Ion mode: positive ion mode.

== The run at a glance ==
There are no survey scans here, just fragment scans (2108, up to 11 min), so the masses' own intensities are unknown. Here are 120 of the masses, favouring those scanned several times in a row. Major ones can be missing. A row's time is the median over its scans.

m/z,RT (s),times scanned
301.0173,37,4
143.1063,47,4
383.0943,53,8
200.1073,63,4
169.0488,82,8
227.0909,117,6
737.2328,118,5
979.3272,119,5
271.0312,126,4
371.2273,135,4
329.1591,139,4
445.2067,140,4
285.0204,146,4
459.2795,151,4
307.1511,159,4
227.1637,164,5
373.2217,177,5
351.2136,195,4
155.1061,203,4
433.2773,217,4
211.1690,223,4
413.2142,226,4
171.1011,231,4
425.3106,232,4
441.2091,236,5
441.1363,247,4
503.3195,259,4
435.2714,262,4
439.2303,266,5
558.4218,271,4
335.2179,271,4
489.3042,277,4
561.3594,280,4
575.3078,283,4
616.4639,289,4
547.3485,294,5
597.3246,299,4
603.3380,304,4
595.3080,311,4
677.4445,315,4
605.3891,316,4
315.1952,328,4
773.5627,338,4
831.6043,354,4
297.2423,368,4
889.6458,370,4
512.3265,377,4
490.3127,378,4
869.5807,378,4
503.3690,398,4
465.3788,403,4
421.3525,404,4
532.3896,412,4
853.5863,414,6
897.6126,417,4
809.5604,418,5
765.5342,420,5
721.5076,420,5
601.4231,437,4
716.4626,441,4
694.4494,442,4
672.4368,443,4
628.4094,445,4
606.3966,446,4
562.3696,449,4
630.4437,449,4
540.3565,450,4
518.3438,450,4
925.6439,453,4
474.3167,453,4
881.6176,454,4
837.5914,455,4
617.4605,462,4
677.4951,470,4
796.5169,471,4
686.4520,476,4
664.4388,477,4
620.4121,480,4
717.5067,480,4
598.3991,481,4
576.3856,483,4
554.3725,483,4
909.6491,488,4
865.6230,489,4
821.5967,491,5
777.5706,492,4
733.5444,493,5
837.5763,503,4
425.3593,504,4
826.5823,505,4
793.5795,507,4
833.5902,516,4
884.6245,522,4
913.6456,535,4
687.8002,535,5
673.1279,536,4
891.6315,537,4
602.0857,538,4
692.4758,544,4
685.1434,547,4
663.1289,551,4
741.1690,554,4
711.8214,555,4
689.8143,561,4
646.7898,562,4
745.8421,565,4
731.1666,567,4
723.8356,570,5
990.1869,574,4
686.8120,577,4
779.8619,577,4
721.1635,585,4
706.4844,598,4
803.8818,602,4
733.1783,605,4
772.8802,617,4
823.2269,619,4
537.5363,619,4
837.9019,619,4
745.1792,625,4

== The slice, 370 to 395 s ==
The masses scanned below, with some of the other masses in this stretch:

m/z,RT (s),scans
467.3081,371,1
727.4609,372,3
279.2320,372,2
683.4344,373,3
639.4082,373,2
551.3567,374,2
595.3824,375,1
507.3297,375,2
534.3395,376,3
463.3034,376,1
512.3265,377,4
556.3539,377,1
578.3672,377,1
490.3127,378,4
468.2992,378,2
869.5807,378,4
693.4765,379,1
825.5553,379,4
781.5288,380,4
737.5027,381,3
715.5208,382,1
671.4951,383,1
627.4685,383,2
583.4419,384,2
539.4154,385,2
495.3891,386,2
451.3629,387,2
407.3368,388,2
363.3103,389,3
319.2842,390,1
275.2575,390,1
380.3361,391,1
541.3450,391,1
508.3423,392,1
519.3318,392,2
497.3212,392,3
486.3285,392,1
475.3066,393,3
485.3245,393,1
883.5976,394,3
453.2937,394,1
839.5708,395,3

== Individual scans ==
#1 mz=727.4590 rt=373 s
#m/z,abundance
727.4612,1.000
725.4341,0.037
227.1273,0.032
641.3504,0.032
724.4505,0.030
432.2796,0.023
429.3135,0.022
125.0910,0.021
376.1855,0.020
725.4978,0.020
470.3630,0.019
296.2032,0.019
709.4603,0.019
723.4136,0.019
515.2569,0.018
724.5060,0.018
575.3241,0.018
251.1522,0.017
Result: Tentative composition C39H67O12+. This scan alone may not settle the call.

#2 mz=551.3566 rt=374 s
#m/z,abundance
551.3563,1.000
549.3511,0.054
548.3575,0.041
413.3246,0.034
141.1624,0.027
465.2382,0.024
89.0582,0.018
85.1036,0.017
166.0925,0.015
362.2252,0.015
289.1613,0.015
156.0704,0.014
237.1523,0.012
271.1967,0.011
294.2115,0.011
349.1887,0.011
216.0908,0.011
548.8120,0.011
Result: Tentative composition C29H52NaO8+. This ion alone may not settle the call.

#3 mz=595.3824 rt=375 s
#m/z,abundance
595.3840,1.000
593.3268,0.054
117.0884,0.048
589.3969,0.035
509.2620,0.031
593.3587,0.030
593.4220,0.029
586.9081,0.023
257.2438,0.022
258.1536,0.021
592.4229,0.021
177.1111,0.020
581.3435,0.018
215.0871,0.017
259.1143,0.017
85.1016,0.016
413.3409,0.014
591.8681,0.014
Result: Tentative composition C33H55O9+. This scan alone may not settle the call.

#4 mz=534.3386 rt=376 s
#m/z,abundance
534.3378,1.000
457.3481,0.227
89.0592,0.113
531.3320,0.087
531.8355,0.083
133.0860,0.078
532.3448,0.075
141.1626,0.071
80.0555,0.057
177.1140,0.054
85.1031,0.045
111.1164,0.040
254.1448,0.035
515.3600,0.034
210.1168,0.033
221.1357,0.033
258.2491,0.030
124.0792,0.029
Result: Fragments with one fitting formula: 133.0860 C6H13O3+, 111.1164 C8H15+, 89.0592 C4H9O2+. Often a marker: 133.0860 (polyethylene glycol unit), 89.0592 (polyethylene glycol unit); isomers are possible.

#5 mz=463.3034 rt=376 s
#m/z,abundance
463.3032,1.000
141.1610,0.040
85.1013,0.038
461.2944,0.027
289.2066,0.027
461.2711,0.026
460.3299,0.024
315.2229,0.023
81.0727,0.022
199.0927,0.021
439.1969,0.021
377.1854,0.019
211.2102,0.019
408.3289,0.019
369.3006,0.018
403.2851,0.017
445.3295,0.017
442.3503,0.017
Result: Tentative composition C25H44NaO6+. This ion alone may not settle the call.

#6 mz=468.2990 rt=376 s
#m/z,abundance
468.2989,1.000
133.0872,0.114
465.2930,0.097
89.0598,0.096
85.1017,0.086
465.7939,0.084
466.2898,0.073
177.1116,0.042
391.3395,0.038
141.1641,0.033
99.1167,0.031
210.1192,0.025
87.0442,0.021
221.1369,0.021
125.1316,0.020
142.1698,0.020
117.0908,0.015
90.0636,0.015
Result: Fragments with one fitting formula: 141.1641 C10H21+, 125.1316 C9H17+, 117.0908 C6H13O2+, 99.1167 C7H15+, 89.0598 C4H9O2+, 87.0442 C4H7O2+, 85.1017 C6H13+. Often a marker: 89.0598 (polyethylene glycol unit); isomers are possible.

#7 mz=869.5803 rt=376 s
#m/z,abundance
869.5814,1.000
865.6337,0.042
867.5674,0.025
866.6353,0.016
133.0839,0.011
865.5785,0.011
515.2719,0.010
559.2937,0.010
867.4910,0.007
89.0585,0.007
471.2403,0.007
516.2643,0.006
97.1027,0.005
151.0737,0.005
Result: Tentative composition C42H86NaO16+. This ion alone may not settle the call.

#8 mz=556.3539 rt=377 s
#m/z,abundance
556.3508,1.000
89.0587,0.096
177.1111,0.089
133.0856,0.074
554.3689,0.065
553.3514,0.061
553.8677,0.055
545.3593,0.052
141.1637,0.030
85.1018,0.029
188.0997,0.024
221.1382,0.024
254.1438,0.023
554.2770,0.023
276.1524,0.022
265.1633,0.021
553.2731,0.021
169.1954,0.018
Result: Fragments with one fitting formula: 169.1954 C12H25+, 141.1637 C10H21+, 133.0856 C6H13O3+. Often a marker: 133.0856 (polyethylene glycol unit); isomers are possible.

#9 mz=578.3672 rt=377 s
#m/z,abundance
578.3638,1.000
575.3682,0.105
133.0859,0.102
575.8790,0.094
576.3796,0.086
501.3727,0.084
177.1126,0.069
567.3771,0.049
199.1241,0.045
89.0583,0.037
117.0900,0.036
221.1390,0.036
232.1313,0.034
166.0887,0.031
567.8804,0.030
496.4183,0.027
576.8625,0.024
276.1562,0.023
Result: Fragments with one fitting formula: 133.0859 C6H13O3+. Often a marker: 133.0859 (polyethylene glycol unit); isomers are possible.

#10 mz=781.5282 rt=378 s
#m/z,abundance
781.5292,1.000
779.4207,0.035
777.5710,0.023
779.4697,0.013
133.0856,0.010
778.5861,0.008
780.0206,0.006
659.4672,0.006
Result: Tentative composition C38H78NaO14+. This ion alone may not settle the call.

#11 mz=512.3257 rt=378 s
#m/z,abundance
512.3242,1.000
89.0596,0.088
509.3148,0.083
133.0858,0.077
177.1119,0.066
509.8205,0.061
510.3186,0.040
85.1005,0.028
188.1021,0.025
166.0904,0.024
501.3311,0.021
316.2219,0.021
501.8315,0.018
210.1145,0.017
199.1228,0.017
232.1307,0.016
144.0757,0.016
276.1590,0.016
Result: Fragments with one fitting formula: 144.0757 C5H10N3O2+, 133.0858 C6H13O3+, 89.0596 C4H9O2+, 85.1005 C6H13+. Often a marker: 133.0858 (polyethylene glycol unit), 89.0596 (polyethylene glycol unit); isomers are possible.

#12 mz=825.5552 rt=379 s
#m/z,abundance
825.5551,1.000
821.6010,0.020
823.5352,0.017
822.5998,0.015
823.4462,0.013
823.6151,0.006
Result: Tentative composition C40H82NaO15+. This ion alone may not settle the call.

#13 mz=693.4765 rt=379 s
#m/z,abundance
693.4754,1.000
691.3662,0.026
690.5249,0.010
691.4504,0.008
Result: Tentative composition C34H70NaO12+. This ion alone may not settle the call.

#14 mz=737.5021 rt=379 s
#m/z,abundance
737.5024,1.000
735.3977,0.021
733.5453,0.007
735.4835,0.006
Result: Ion formula C36H74NaO13+; adduct and structure open. This ion alone may not settle the call.

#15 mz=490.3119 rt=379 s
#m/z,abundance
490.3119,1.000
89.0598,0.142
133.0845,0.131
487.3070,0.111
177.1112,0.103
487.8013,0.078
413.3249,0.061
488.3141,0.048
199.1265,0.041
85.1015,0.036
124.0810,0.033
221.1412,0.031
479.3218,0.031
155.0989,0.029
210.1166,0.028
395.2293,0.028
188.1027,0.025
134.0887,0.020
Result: Fragments with one fitting formula: 89.0598 C4H9O2+, 85.1015 C6H13+. Often a marker: 89.0598 (polyethylene glycol unit); isomers are possible.

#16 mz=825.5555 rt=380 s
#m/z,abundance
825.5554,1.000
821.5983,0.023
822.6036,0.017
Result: Tentative composition C40H82NaO15+. This ion alone may not settle the call.

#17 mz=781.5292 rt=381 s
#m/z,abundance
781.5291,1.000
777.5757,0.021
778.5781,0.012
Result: Tentative composition C38H78NaO14+. This ion alone may not settle the call.

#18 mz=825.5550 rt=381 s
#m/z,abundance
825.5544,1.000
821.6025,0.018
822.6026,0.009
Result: Tentative composition C40H82NaO15+. This ion alone may not settle the call.

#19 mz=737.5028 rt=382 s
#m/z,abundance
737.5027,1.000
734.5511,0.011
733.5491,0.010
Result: Tentative composition C36H74NaO13+. This scan alone may not settle the call.

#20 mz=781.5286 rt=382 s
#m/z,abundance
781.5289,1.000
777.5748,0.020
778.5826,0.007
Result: Tentative composition C38H78NaO14+. This ion alone may not settle the call.

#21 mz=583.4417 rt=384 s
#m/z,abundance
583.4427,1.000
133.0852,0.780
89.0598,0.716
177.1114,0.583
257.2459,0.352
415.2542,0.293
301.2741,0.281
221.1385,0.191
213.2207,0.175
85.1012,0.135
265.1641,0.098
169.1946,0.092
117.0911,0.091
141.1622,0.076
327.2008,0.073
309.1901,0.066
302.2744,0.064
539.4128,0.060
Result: [M+H]+ of C30H62O10; a weak lead is Polidocanol, CCCCCCCCCCCCOCCOCCOCCOCCOCCOCCOCCOCCOCCO or something close to it. Likely class: Organooxygen compounds.
Peak formulas, by exact mass: 85.1012: C6H13+; 89.0598: C4H9O2+; 117.0911: C6H13O2+; 133.0852: C6H13O3+; 169.1946: C12H25+; 177.1114: C8H17O4+; 213.2207: C14H29O+; 221.1385: C10H21O5+; 257.2459: C16H33O2+; 265.1641: C12H25O6+; 301.2741: C18H37O3+; 309.1901: C14H29O7+; 327.2008: C14H31O8+; 415.2542: C18H39O10+ loss of C12H24; 539.4128: C28H59O9+ loss of C2H4O; 583.4427: C30H63O10+ precursor

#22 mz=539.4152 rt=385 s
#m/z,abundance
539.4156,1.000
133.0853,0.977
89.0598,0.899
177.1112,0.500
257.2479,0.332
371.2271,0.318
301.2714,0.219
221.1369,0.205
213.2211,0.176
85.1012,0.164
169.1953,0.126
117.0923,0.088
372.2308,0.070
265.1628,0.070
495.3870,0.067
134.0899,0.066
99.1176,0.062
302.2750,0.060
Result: [M+H]+ of C28H58O9; a weak lead is Octaethylene glycol monododecyl ether, CCCCCCCCCCCCOCCOCCOCCOCCOCCOCCOCCOCCO or something close to it. Likely class: Organooxygen compounds.
Peak formulas, by exact mass: 85.1012: C6H13+; 89.0598: C4H9O2+; 99.1176: C7H15+; 133.0853: C6H13O3+; 169.1953: C12H25+; 177.1112: C8H17O4+; 213.2211: C14H29O+; 221.1369: C10H21O5+; 257.2479: C16H33O2+; 265.1628: C12H25O6+; 371.2271: C16H35O9+ loss of C12H24; 495.3870: C26H55O8+ loss of C2H4O; 539.4156: C28H59O9+ precursor

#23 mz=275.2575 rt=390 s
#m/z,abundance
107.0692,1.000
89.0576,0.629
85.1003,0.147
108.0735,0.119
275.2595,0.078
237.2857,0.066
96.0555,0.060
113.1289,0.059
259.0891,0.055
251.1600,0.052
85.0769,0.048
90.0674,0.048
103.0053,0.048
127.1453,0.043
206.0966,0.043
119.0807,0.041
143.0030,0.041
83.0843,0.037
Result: Likely formula C16H34O3 ([M+H]+, ion C16H35O3+). This scan alone may not settle the call.
Ranked candidates for C16H34O3 [M+H]+: 2-(2-dodecoxyethoxy)ethanol, CCCCCCCCCCCCOCCOCCO 31%; other 69%
Peak formulas, by exact mass: 85.1003: C6H13+ loss of C10H22O3; 107.0692: C4H11O3+ loss of C12H24; 275.2595: C16H35O3+ precursor

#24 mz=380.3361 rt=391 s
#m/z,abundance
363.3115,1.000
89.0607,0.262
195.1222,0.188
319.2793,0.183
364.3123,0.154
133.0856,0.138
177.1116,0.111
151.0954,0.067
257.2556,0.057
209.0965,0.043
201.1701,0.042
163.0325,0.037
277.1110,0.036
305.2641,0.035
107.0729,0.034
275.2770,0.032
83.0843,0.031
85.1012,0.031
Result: [M+NH4]+ of C20H42O5; a weak lead is 3,6,9,12-Tetraoxatetracosan-1-ol, CCCCCCCCCCCCOCCOCCOCCOCCO or something close to it. Likely class: Organooxygen compounds. This scan alone may not settle the call.
Peak formulas, by exact mass: 151.0954: C6H15O4+; 195.1222: C8H19O5+ loss of C12H27N; 363.3115: C20H43O5+ loss of NH3

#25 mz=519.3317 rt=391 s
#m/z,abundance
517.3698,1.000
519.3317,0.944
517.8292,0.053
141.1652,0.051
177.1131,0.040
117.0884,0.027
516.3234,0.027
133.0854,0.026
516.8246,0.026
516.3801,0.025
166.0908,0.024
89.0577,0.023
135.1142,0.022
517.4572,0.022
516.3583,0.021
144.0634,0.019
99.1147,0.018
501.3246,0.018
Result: Tentative composition C30H47O7+. The call may need more than this one scan.

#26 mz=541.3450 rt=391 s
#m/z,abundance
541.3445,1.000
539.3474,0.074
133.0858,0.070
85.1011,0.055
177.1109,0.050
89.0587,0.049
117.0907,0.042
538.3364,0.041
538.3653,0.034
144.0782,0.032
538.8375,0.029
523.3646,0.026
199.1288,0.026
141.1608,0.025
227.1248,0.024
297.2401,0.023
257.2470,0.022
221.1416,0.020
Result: Fragments with one fitting formula: 133.0858 C6H13O3+, 117.0907 C6H13O2+, 85.1011 C6H13+. Often a marker: 133.0858 (polyethylene glycol unit); isomers are possible.

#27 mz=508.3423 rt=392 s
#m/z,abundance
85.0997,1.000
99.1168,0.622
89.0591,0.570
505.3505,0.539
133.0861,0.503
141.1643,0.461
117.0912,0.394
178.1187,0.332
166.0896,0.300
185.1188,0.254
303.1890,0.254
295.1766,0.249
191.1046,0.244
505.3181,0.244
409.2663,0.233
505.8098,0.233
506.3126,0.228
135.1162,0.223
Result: Fragments with one fitting formula: 141.1643 C10H21+, 135.1162 C10H15+, 133.0861 C6H13O3+, 117.0912 C6H13O2+, 99.1168 C7H15+, 89.0591 C4H9O2+. Often a marker: 133.0861 (polyethylene glycol unit), 89.0591 (polyethylene glycol unit); isomers are possible.

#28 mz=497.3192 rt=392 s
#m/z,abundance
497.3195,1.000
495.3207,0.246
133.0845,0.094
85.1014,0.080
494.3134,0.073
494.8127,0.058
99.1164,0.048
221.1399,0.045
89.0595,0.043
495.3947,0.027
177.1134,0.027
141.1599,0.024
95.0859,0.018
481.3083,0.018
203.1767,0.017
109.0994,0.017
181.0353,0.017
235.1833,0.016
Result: Fragments with one fitting formula: 99.1164 C7H15+, 95.0859 C7H11+, 89.0595 C4H9O2+, 85.1014 C6H13+. Often a marker: 89.0595 (polyethylene glycol unit); isomers are possible.

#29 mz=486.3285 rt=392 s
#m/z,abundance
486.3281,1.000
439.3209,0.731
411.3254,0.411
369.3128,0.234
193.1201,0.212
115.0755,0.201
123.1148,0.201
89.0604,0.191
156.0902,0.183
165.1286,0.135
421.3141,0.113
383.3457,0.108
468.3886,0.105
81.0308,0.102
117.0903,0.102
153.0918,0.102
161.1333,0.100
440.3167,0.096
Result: Tentative composition C30H45O5+. What was isolated is the M+1 isotope of that ion.

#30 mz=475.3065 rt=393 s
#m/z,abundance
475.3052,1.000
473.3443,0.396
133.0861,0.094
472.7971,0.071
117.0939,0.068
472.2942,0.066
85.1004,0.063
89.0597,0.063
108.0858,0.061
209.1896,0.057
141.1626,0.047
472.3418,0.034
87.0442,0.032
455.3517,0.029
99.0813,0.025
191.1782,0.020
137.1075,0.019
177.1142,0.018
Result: Fragments with one fitting formula: 133.0861 C6H13O3+, 89.0597 C4H9O2+, 87.0442 C4H7O2+, 85.1004 C6H13+. Often a marker: 133.0861 (polyethylene glycol unit), 89.0597 (polyethylene glycol unit); isomers are possible.

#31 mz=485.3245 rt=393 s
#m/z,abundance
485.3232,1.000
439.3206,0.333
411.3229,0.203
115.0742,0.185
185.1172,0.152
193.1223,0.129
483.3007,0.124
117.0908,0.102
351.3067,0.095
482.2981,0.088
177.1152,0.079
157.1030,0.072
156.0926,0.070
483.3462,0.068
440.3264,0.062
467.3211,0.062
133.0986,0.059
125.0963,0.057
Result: Ion formula C30H45O5+; adduct and structure open. This scan alone may not settle the call.

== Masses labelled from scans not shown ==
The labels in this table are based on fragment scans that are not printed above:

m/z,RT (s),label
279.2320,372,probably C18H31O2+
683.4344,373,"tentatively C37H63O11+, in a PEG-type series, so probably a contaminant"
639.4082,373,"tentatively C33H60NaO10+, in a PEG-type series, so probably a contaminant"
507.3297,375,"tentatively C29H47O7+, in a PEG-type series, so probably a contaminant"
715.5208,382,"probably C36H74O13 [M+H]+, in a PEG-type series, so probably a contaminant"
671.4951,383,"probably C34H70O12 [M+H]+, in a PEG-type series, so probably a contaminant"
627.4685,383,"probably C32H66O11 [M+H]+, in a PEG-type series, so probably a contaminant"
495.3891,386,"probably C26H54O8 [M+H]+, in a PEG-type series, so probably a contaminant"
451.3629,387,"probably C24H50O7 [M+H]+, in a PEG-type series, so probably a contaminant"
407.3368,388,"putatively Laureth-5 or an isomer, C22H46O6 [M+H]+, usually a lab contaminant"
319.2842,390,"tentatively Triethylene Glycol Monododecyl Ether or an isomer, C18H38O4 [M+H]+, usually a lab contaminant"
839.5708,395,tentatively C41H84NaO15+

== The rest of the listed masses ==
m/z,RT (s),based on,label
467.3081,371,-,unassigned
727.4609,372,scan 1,"tentatively C39H67O12+, in a PEG-type series, so probably a contaminant"
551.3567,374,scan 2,"tentatively C29H52NaO8+, in a PEG-type series, so probably a contaminant"
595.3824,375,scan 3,"tentatively C33H55O9+, in a PEG-type series, so probably a contaminant"
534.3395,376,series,"likely a PEG-type polymer or detergent, one of a series 44.026 Da apart in neutral mass"
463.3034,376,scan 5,"tentatively C25H44NaO6+, in a PEG-type series, so probably a contaminant"
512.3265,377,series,"likely a PEG-type polymer or detergent, one of a series 44.026 Da apart in neutral mass"
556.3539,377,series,"likely a PEG-type polymer or detergent, one of a series 44.026 Da apart in neutral mass"
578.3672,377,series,"likely a PEG-type polymer or detergent, one of a series 44.026 Da apart in neutral mass"
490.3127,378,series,"likely a PEG-type polymer or detergent, one of a series 44.026 Da apart in neutral mass"
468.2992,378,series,"likely a PEG-type polymer or detergent, one of a series 44.026 Da apart in neutral mass"
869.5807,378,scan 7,"tentatively C42H86NaO16+, in a PEG-type series, so probably a contaminant"
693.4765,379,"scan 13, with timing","probably [M+Na]+ of the molecule that gives 671.4951 (C34H70O12), in a PEG-type series, so probably a contaminant"
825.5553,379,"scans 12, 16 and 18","tentatively C40H82NaO15+, in a PEG-type series, so probably a contaminant"
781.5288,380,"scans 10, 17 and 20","tentatively C38H78NaO14+, in a PEG-type series, so probably a contaminant"
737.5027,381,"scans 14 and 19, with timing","probably [M+Na]+ of the molecule that gives 715.5208 (C36H74O13), in a PEG-type series, so probably a contaminant"
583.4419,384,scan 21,"tentatively Polidocanol or an isomer, C30H62O10 [M+H]+, usually a lab contaminant"
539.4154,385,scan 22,"tentatively Octaethylene glycol monododecyl ether or an isomer, C28H58O9 [M+H]+, usually a lab contaminant"
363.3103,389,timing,"probably [M+H]+ of the molecule that gives 380.3361 (tentatively 3,6,9,12-Tetraoxatetracosan-1-ol or an isomer), usually a lab contaminant"
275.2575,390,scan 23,"probably C16H34O3 [M+H]+, in a PEG-type series, so probably a contaminant"
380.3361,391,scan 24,"tentatively 3,6,9,12-Tetraoxatetracosan-1-ol or an isomer, C20H42O5 [M+NH4]+, usually a lab contaminant"
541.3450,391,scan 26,unassigned
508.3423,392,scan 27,unassigned
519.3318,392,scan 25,tentatively C30H47O7+
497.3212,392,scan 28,unassigned
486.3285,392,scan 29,perhaps an isotope peak of C30H45O5+
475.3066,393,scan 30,unassigned
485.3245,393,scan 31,probably C30H45O5+
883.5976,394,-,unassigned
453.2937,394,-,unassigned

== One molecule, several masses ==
- At 382 s, 2 masses probably come from one molecule, C36H74O13, in a PEG-type series, so probably a contaminant: 715.5208 [M+H]+ and 737.5027 [M+Na]+.
- At 383 s, 2 masses probably come from one molecule, C34H70O12, in a PEG-type series, so probably a contaminant: 671.4951 [M+H]+ and 693.4765 [M+Na]+.
- At 391 s, 2 masses probably come from one molecule, tentatively 3,6,9,12-Tetraoxatetracosan-1-ol or an isomer (C20H42O5), usually a lab contaminant: 380.3361 [M+NH4]+ and 363.3103 [M+H]+.